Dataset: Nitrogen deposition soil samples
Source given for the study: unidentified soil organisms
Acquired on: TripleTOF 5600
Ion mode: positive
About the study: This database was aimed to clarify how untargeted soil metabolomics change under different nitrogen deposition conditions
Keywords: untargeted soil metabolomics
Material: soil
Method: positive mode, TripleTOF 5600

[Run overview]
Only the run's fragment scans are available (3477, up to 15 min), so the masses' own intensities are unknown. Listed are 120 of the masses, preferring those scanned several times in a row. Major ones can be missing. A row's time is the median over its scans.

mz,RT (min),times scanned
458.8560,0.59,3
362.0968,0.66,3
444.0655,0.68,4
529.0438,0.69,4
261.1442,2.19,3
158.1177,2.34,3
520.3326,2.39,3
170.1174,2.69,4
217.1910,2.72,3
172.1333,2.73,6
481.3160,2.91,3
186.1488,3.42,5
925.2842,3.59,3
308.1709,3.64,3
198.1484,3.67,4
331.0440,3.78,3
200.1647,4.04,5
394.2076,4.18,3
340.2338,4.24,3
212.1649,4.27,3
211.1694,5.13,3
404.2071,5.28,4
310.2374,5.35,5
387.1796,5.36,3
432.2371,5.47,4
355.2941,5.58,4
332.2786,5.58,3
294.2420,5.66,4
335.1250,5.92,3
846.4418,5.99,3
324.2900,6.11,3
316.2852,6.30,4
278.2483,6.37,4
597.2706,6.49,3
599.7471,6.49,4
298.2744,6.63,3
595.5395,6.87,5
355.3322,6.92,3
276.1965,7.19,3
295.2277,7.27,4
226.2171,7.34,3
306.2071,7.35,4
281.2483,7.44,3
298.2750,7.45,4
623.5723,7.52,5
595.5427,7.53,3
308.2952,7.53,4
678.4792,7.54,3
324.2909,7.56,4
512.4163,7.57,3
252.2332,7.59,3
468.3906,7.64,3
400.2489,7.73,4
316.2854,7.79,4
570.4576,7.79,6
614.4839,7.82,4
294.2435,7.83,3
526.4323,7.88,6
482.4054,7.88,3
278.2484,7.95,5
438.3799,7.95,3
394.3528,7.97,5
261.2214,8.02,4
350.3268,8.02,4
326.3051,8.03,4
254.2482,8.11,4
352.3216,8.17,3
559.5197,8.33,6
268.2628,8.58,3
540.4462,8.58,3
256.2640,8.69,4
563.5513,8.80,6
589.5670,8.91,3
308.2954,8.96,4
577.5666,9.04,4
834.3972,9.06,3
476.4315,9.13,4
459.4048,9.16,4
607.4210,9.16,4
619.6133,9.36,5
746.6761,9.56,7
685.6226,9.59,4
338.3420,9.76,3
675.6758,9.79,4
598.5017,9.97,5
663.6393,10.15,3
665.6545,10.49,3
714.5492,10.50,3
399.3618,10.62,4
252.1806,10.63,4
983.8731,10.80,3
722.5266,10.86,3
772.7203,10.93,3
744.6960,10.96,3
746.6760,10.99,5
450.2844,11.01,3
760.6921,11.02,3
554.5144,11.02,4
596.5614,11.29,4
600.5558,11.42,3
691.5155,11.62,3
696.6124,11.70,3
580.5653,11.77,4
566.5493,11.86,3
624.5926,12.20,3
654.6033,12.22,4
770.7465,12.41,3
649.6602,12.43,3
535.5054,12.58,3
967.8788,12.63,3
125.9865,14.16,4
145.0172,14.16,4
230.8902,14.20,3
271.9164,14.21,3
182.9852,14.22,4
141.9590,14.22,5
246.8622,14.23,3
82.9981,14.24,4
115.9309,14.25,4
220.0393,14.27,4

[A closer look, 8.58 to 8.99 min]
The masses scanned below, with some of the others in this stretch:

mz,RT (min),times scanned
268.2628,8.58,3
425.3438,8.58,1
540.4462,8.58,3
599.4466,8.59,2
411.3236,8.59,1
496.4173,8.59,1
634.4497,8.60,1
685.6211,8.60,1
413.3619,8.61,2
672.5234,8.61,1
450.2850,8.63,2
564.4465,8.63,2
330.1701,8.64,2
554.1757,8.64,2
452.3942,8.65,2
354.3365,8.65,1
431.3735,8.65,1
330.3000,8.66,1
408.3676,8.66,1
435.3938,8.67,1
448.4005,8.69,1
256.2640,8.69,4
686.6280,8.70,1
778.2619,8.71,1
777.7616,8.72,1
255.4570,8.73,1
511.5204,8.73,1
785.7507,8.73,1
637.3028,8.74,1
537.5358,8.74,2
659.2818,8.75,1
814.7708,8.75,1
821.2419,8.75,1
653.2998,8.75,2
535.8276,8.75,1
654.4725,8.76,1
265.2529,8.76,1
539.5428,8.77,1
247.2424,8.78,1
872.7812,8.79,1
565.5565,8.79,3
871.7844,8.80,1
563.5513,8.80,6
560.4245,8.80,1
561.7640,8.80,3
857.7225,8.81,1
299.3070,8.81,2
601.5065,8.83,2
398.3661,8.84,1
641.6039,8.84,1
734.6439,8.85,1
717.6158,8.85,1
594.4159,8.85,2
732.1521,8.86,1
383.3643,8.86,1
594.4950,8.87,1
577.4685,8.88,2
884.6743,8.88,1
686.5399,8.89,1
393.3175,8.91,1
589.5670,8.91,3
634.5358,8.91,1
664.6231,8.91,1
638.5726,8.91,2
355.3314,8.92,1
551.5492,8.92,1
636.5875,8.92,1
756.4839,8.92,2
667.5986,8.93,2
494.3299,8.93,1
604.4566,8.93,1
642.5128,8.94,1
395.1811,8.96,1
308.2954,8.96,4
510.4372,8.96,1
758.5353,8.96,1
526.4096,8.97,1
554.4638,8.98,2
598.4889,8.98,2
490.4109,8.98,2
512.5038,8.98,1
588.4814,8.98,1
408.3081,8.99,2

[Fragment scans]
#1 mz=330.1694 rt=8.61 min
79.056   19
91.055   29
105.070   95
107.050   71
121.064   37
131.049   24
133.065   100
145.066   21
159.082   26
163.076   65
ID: [M+NH4]+ of C19H20O4; a weak lead is c1cc(OCC2CO2)ccc1Cc1ccc(OCC2CO2)cc1 or something close to it. Class: Benzene and substituted derivatives.
Chance of each structure for C19H20O4 [M+NH4]+:
0.30 c1cc(OCC2CO2)ccc1Cc1ccc(OCC2CO2)cc1
0.12 c1ccc(OCC2CO2)c(Cc2ccccc2OCC2CO2)c1
0.07 c1ccc(OCC2CO2)c(Cc2ccc(OCC3CO3)cc2)c1
0.51 none of these
Peaks:
163.076: C10H11O2+
159.082: C11H11O+
145.066: C10H9O+
133.065: C9H9O+
131.049: C9H7O+
121.064: C8H9O+
107.050: C7H7O+
105.070: C8H9+
91.055: C7H7+

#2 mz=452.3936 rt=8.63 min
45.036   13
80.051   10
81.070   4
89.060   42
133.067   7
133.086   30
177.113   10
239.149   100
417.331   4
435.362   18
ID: [M+NH4]+ of C24H50O6; probably CCCCCCCCCCCCCCOCCOCCOCCOCCOCCO or a near isomer.
Peaks:
239.149: C10H23O6+
81.070: C6H9+

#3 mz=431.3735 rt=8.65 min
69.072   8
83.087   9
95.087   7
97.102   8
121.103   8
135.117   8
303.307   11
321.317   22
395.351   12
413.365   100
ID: C25H51O5+; most likely C25H50O5 as [M+H]+. No structure assigned. Class: Fatty Acyls.
Peaks:
413.365: C25H49O4+
395.351: C25H47O3+
321.317: C22H41O+
303.307: C22H39+
135.117: C10H15+
121.103: C9H13+
97.102: C7H13+
95.087: C7H11+
83.087: C6H11+

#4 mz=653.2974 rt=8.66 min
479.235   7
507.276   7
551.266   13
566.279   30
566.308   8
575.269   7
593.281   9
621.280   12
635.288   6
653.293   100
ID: Ion formula probably C37H41N4O7+.
Peaks:
653.293: C37H41N4O7+ precursor
635.288: C37H39N4O6+
593.281: C35H37N4O5+
575.269: C35H35N4O4+
551.266: C33H35N4O4+

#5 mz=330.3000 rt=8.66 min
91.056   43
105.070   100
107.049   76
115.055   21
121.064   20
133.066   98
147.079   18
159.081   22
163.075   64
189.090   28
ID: Tentative formulas, best first: C19H40NO3+ 0.74. Under C19H40NO3+: assigned product ions: 121.064 C8H9O+, 107.049 C7H7O+, 105.070 C8H9+, 91.056 C7H7+. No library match.

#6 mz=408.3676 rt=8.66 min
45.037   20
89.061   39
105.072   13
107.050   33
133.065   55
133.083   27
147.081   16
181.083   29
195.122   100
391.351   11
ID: C22H50NO5+; most likely C22H46O5 as [M+NH4]+. No structure assigned. Class: Organooxygen compounds. This scan alone may not settle the call.
Chance of each structure for C22H46O5 [M+NH4]+:
0.24 2-[2-[2-(2-tetradecoxyethoxy)ethoxy]ethoxy]ethanol, CCCCCCCCCCCCCCOCCOCCOCCOCCO
0.76 none of these
Peaks:
195.122: C8H19O5+
107.050: C7H7O+

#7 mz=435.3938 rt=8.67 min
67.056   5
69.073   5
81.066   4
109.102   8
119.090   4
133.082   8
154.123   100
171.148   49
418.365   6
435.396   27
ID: Ion formula C27H51N2O2+; adduct and structure open.
Peaks:
435.396: C27H51N2O2+ precursor
418.365: C27H48NO2+
171.148: C9H19N2O+
154.123: C9H16NO+
109.102: C8H13+

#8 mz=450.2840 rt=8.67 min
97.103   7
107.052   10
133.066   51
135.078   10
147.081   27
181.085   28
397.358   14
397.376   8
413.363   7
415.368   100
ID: Ion formula C25H40NO6+; adduct and structure open. This scan alone may not settle the call. Much of the strong signal is not assigned to this ion.

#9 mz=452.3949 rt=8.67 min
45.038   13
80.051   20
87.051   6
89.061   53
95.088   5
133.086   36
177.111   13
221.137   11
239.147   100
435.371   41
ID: [M+NH4]+ of C24H50O6; probably CCCCCCCCCCCCCCOCCOCCOCCOCCOCCO or a near isomer.
Peaks:
435.371: C24H51O6+
239.147: C10H23O6+

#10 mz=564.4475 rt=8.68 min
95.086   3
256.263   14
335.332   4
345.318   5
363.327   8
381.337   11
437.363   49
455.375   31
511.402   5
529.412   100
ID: C30H62NO8+; most likely C30H58O8 as [M+NH4]+. No structure assigned. Class: Glycerolipids.
Chance of each structure for C30H58O8 [M+NH4]+:
0.49 bis(2,3-dihydroxypropyl) tetracosanedioate, O=C(CCCCCCCCCCCCCCCCCCCCCCC(=O)OCC(O)CO)OCC(O)CO
0.03 O=C(CCCCCCCCCCCCCCCCCCCCCCC(=O)OC(CO)CO)OC(CO)CO (in silico)
0.48 none of these
Peaks:
529.412: C30H57O7+
511.402: C30H55O6+
455.375: C27H51O5+
437.363: C27H49O4+
256.263: C16H34NO+

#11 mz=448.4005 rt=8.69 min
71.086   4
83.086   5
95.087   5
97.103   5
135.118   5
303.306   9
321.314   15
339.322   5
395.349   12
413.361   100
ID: Appears at about the same time as scan 3, and together they fit one molecule, C25H50O5, as [M+H]+ there and [M+NH4]+ here. A weak lead: MG 22:0;O, C25H50O5, [M+NH4]+.
Peaks:
413.361: C25H49O4+
321.314: C22H41O+
303.306: C22H39+
135.118: C10H15+
95.087: C7H11+
83.086: C6H11+
71.086: C5H11+

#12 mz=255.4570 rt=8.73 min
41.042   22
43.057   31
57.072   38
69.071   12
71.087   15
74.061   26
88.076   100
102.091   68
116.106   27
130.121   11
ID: No formula scored well. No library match.

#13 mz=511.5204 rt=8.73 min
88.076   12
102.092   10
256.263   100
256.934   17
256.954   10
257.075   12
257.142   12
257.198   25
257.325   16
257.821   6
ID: Ion formula C32H67N2O2+; adduct and structure open.
Peaks:
256.263: C16H34NO+
102.092: C5H12NO+
88.076: C4H10NO+

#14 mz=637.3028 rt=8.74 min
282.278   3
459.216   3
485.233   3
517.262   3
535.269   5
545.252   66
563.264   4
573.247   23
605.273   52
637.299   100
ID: C37H41N4O6+; most likely C37H40N4O6 as [M+H]+. No structure assigned. Class: Tetrapyrroles and derivatives.
Chance of each structure for C37H40N4O6 [M+H]+:
0.26 C=Cc1c(C)c2cc3nc(c(CC(=O)OC)c4nc(cc5[nH]c(cc1[nH]2)c(C)c5CC)C(C)=C4C(=O)OC)C(=CCC(=O)OC)C3C
0.03 C=Cc1c(C)c2cc3nc(c(CCC(=O)OC)c4nc(cc5[nH]c(cc1[nH]2)c(C)c5CC)C(C)=C4C(=O)OC)C(CCC(=O)O)=C3C
0.71 none of these
Peaks:
637.299: C37H41N4O6+ precursor
605.273: C36H37N4O5+
573.247: C35H33N4O4+
563.264: C34H35N4O4+
545.252: C34H33N4O3+
535.269: C33H35N4O3+

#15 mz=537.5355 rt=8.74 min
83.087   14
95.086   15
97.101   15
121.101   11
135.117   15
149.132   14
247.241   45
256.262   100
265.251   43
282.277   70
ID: Ion formula C34H69N2O2+; adduct and structure open.
Peaks:
265.251: C18H33O+
256.262: C16H34NO+
149.132: C11H17+
135.117: C10H15+
121.101: C9H13+
97.101: C7H13+
95.086: C7H11+
83.087: C6H11+

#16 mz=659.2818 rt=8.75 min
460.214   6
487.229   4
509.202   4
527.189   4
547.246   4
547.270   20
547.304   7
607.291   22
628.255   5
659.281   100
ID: Comes out with scan 14, and the two masses fit one molecule, C37H40N4O6, as [M+H]+ there and [M+Na]+ here. That would make the ion C37H40N4NaO6+.

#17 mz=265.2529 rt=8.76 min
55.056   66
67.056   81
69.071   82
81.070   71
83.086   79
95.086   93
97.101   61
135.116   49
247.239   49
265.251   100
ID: C18H33O+; most likely C18H34O2 as [M+H-H2O]+. No structure assigned.
Peaks:
265.251: C18H33O+ precursor
135.116: C10H15+
97.101: C7H13+
95.086: C7H11+
83.086: C6H11+
81.070: C6H9+
69.071: C5H9+
67.056: C5H7+

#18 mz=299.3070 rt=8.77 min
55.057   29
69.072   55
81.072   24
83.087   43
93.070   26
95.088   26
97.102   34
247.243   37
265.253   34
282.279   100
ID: C18H39N2O+; most likely C18H38N2O as [M+H]+. No structure assigned.
Peaks:
282.279: C18H36NO+
97.102: C7H13+
93.070: C7H9+
83.087: C6H11+

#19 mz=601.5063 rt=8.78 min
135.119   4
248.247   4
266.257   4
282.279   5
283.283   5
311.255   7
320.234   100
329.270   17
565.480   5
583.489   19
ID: Ion formula C36H70KN2O2+; adduct and structure open. This ion alone may not settle the call.
Peaks:
320.234: C18H35KNO+
282.279: C18H36NO+

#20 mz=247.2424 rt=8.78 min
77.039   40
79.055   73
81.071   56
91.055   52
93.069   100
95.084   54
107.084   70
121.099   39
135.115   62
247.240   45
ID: Comes out with scan 17, and the two masses fit one molecule, C18H34O2, as [M+H-H2O]+ there and [M+H-2H2O]+ here. The ion is then C18H31+.
Peaks:
247.240: C18H31+ precursor
95.084: C7H11+
93.069: C7H9+
91.055: C7H7+
81.071: C6H9+
79.055: C6H7+
77.039: C6H5+

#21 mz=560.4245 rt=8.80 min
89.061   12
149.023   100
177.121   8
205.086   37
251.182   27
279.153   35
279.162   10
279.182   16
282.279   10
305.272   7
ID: By mass alone: 89.061 C4H9O2+. No formula scored well. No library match.

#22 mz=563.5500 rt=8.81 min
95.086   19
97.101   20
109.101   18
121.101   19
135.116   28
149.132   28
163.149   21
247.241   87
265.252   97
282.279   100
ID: Ion formula C36H71N2O2+; adduct and structure open.
Peaks:
282.279: C18H36NO+
265.252: C18H33O+
247.241: C18H31+
163.149: C12H19+
149.132: C11H17+
135.116: C10H15+
121.101: C9H13+
109.101: C8H13+
97.101: C7H13+
95.086: C7H11+

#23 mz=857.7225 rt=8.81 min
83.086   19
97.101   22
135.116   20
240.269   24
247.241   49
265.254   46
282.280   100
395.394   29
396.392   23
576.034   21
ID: By mass alone: 97.101 C7H13+, 83.086 C6H11+. No formula scored well. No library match.

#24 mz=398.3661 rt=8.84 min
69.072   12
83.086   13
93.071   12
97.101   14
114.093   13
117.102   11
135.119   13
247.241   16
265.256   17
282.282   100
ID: By mass alone: 135.119 C10H15+, 117.102 C5H13N2O+, 114.093 C6H12NO+, 97.101 C7H13+, 93.071 C7H9+, 83.086 C6H11+. Tentative formulas, best first: C24H48NO3+ 0.35. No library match.

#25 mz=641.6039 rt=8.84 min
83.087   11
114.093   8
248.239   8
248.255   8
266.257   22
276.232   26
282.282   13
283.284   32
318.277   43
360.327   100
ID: By mass alone: 114.093 C6H12NO+, 83.087 C6H11+. No formula scored well. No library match.

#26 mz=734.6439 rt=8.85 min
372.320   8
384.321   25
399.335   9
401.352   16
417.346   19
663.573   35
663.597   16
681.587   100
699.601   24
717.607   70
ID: Ion formula probably C44H84N3O5+. This ion alone may not settle the call.
Peaks:
699.601: C44H79N2O4+
681.587: C44H77N2O3+
663.597: C42H79O5+
663.573: C40H75N2O5+
417.346: C26H45N2O2+
401.352: C26H45N2O+
399.335: C26H43N2O+
384.321: C21H42N3O3+
372.320: C20H42N3O3+

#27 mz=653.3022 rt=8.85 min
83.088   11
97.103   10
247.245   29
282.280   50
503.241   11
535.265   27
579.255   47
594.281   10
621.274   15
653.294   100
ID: C37H41N4O7+; most likely C37H40N4O7 as [M+H]+. No structure assigned. This scan alone may not settle the call.
Chance of each structure for C37H40N4O7 [M+H]+:
0.21 C=Cc1c(C)c2cc3nc(c4c5nc(cc6[nH]c(cc1[nH]2)c(C)c6CC)C(C)=C5C(=O)OC4(OC)C(=O)OC)C(CCC(=O)OC)C3C
0.17 C=Cc1c2[nH]c(c1C)C=C1N=C(C(=C(O)C(=O)OC)C3=NC(=CC4=NC(=C2)C(C)=C4CC)C(C)=C3C(=O)OC)C(CCC(=O)OC)C1C
0.62 none of these
Peaks:
653.294: C37H41N4O7+ precursor
621.274: C36H37N4O6+
579.255: C35H35N2O6+
97.103: C7H13+

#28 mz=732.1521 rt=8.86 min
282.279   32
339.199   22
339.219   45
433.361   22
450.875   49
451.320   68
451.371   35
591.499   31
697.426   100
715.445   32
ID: No formula scored well. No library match.

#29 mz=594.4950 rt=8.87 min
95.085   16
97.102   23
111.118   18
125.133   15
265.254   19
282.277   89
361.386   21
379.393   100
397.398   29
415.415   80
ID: Ion formula C32H68NO8+; adduct and structure open.
Peaks:
415.415: C26H55O3+
282.277: C18H36NO+
265.254: C18H33O+
125.133: C9H17+
111.118: C8H15+
97.102: C7H13+
95.085: C7H11+

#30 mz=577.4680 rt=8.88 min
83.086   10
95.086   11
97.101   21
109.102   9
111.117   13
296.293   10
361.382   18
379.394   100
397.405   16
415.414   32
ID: Level 3: C32H64O8 | [M+H]+ | CC(O)CCCCCCCCCCCCCCCCCCCCCC(O)CCOC1OC(CO)C(O)C(O)C1O or isomer Branching and double-bond position are not determined by this spectrum.
Peaks:
397.405: C26H53O2+
379.394: C26H51O+
111.117: C8H15+
109.102: C8H13+
97.101: C7H13+
95.086: C7H11+

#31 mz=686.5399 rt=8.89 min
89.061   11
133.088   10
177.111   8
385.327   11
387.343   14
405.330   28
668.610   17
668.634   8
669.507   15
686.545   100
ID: By mass alone: 89.061 C4H9O2+. Possible markers: 89.061 (polyethylene glycol unit). No formula scored well. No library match.

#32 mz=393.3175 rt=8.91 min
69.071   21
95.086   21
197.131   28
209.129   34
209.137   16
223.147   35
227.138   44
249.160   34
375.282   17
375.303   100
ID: Ion formula probably C28H41O+. This scan alone may not settle the call.
Chance of each structure:
0.10 Citreoanthrasteroide B, Cc1c2c(cc3c1CC(O)CC3)C1CCC(C(C)C=CC(C)C(C)C)C1(C)C=C2 as [M+H]+
0.03 ergosta-7,9(11),22-trien-3beta,5beta,6beta-triol, CC(C)C(C)C=CC(C)C1CCC2C3=CC(O)C4(O)CC(O)CCC4(C)C3=CCC21C as [M+H-2H2O]+
0.87 none of these
Peaks:
375.303: C28H39+
223.147: C17H19+
197.131: C15H17+
95.086: C7H11+
69.071: C5H9+

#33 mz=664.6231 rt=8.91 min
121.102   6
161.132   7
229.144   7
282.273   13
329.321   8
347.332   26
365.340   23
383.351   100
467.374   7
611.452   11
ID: Tentative formulas, best first: C42H82NO4+ 0.73. Under C42H82NO4+: assigned ions: 383.351 C24H47O3+, 365.340 C24H45O2+, 347.332 C24H43O+, 329.321 C24H41+, 229.144 C12H21O4+, 161.132 C12H17+, 121.102 C9H13+. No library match.

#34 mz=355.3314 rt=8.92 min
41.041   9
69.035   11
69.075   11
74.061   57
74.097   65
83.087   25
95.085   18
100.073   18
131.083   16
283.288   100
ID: Tentative formulas, best first: C21H43N2O2+ 0.78. The first would be C21H42N2O2 as [M+H]+. Under C21H43N2O2+: assigned product ions: 131.083 C5H11N2O2+, 95.085 C7H11+, 83.087 C6H11+, 74.097 C4H12N+, 74.061 C3H8NO+, 69.035 C4H5O+. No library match.

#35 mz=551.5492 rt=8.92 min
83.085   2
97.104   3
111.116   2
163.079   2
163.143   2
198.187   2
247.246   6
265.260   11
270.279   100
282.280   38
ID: Ion formula C35H71N2O2+; adduct and structure open.
Peaks:
282.280: C18H36NO+
270.279: C17H36NO+

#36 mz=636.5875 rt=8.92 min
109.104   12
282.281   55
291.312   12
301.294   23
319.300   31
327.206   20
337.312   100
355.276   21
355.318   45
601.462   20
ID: Ion formula probably C40H78NO4+. This scan alone may not settle the call.
Peaks:
355.318: C22H43O3+
337.312: C22H41O2+
319.300: C22H39O+
282.281: C18H36NO+

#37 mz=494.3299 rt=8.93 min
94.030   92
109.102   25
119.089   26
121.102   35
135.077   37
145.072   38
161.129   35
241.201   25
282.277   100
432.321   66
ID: By mass alone: 121.102 C9H13+, 109.102 C8H13+. No formula scored well. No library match.

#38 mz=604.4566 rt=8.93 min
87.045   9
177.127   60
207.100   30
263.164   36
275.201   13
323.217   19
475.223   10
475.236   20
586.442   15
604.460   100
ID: By mass alone: 87.045 C4H7O2+. No formula scored well. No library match.

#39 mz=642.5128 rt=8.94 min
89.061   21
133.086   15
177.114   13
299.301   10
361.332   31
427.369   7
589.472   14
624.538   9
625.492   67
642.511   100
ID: By mass alone: 89.061 C4H9O2+. Possible markers: 89.061 (polyethylene glycol unit). No formula scored well. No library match.

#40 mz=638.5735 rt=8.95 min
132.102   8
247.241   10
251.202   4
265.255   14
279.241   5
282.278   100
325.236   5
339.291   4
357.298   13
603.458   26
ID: Ion formula C39H76NO5+; adduct and structure open.
Peaks:
357.298: C21H41O4+
339.291: C21H39O3+
325.236: C19H33O4+
282.278: C18H36NO+
265.255: C18H33O+
247.241: C18H31+
132.102: C6H14NO2+

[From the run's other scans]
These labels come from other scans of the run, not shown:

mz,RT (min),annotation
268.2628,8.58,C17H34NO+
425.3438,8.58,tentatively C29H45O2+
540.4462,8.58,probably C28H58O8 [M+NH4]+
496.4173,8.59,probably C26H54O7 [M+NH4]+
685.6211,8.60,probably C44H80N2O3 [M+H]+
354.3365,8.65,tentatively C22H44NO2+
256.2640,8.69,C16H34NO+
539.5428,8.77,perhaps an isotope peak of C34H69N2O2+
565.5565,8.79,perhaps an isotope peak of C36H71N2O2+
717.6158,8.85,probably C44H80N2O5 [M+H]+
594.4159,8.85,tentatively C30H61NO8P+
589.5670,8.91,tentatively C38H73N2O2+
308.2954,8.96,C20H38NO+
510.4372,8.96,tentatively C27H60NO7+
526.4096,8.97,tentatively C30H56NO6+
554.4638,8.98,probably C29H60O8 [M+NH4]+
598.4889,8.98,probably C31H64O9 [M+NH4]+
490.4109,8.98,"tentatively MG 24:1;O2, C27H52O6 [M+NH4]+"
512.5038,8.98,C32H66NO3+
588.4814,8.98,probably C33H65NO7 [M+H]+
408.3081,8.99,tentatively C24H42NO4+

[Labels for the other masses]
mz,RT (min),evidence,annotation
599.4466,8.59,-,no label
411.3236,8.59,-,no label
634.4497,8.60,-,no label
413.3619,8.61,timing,probably [M+H-H2O]+ of the molecule that gives 448.4005 (tentatively MG 22:0;O)
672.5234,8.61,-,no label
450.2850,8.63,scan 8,probably C25H40NO6+ (the spectrum may be mixed)
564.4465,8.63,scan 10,probably C30H58O8 [M+NH4]+
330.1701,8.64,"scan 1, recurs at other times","tentatively c1cc(OCC2CO2)ccc1Cc1ccc(OCC2CO2)cc1 or an isomer, C19H20O4 [M+NH4]+, usually a lab contaminant (perhaps background, or a peak's tail)"
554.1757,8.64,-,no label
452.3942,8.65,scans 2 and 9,"likely CCCCCCCCCCCCCCOCCOCCOCCOCCOCCO or an isomer, C24H50O6 [M+NH4]+, usually a lab contaminant"
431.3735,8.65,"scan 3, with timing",probably [M+H]+ of the molecule that gives 448.4005 (tentatively MG 22:0;O)
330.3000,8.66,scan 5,no label
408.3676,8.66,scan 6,probably C22H46O5 [M+NH4]+
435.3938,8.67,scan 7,C27H51N2O2+
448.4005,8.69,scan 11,"tentatively MG 22:0;O, C25H50O5 [M+NH4]+"
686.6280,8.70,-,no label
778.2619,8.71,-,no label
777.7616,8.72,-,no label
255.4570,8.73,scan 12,no label
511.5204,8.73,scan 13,C32H67N2O2+
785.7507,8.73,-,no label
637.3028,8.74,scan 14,probably C37H40N4O6 [M+H]+
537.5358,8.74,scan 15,C34H69N2O2+
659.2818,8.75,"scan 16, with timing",probably [M+Na]+ of the molecule that gives 637.3028 (C37H40N4O6)
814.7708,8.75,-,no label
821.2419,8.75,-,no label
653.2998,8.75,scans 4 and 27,probably C37H40N4O7 [M+H]+
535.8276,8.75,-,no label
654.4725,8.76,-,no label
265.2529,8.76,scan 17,probably C18H34O2 [M+H-H2O]+
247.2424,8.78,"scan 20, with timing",probably [M+H-2H2O]+ of the molecule that gives 265.2529 (C18H34O2)
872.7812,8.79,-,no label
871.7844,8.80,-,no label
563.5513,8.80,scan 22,C36H71N2O2+
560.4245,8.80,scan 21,no label
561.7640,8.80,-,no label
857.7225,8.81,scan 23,no label
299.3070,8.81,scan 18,probably C18H38N2O [M+H]+
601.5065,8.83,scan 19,probably C36H70KN2O2+
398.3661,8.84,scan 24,no label
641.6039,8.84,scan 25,no label
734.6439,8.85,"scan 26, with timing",probably [M+NH4]+ of the molecule that gives 717.6158 (C44H80N2O5)
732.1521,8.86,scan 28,no label
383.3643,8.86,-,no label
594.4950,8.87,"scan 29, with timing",probably [M+NH4]+ of the molecule that gives 577.4685 (C32H64O8)
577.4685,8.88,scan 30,"tentatively CC(O)CCCCCCCCCCCCCCCCCCCCCC(O)CCOC1OC(CO)C(O)C(O)C1O or an isomer, C32H64O8 [M+H]+"
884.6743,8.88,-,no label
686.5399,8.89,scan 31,no label
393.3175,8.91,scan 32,tentatively C28H41O+
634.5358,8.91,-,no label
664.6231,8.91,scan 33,no label
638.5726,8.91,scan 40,C39H76NO5+
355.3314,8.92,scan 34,no label
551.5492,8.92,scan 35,C35H71N2O2+
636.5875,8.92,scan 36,tentatively C40H78NO4+
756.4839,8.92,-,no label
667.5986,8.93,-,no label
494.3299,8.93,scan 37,no label
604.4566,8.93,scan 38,no label
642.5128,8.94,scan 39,no label
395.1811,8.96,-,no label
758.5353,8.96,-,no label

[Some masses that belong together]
- At 8.69 min, 3 masses probably come from one molecule, tentatively MG 22:0;O (C25H50O5): 448.4005 [M+NH4]+, 431.3735 [M+H]+ and 413.3619 [M+H-H2O]+.
- At 8.74 min, 2 masses probably come from one molecule, C37H40N4O6: 637.3028 [M+H]+ and 659.2818 [M+Na]+.
- At 8.76 min, 2 masses probably come from one molecule, C18H34O2: 265.2529 [M+H-H2O]+ and 247.2424 [M+H-2H2O]+.
- At 8.85 min, 2 masses probably come from one molecule, C44H80N2O5: 717.6158 [M+H]+ and 734.6439 [M+NH4]+.
- At 8.88 min, 2 masses probably come from one molecule, tentatively CC(O)CCCCCCCCCCCCCCCCCCCCCC(O)CCOC1OC(CO)C(O)C(O)C1O or an isomer (C32H64O8): 577.4685 [M+H]+ and 594.4950 [M+NH4]+.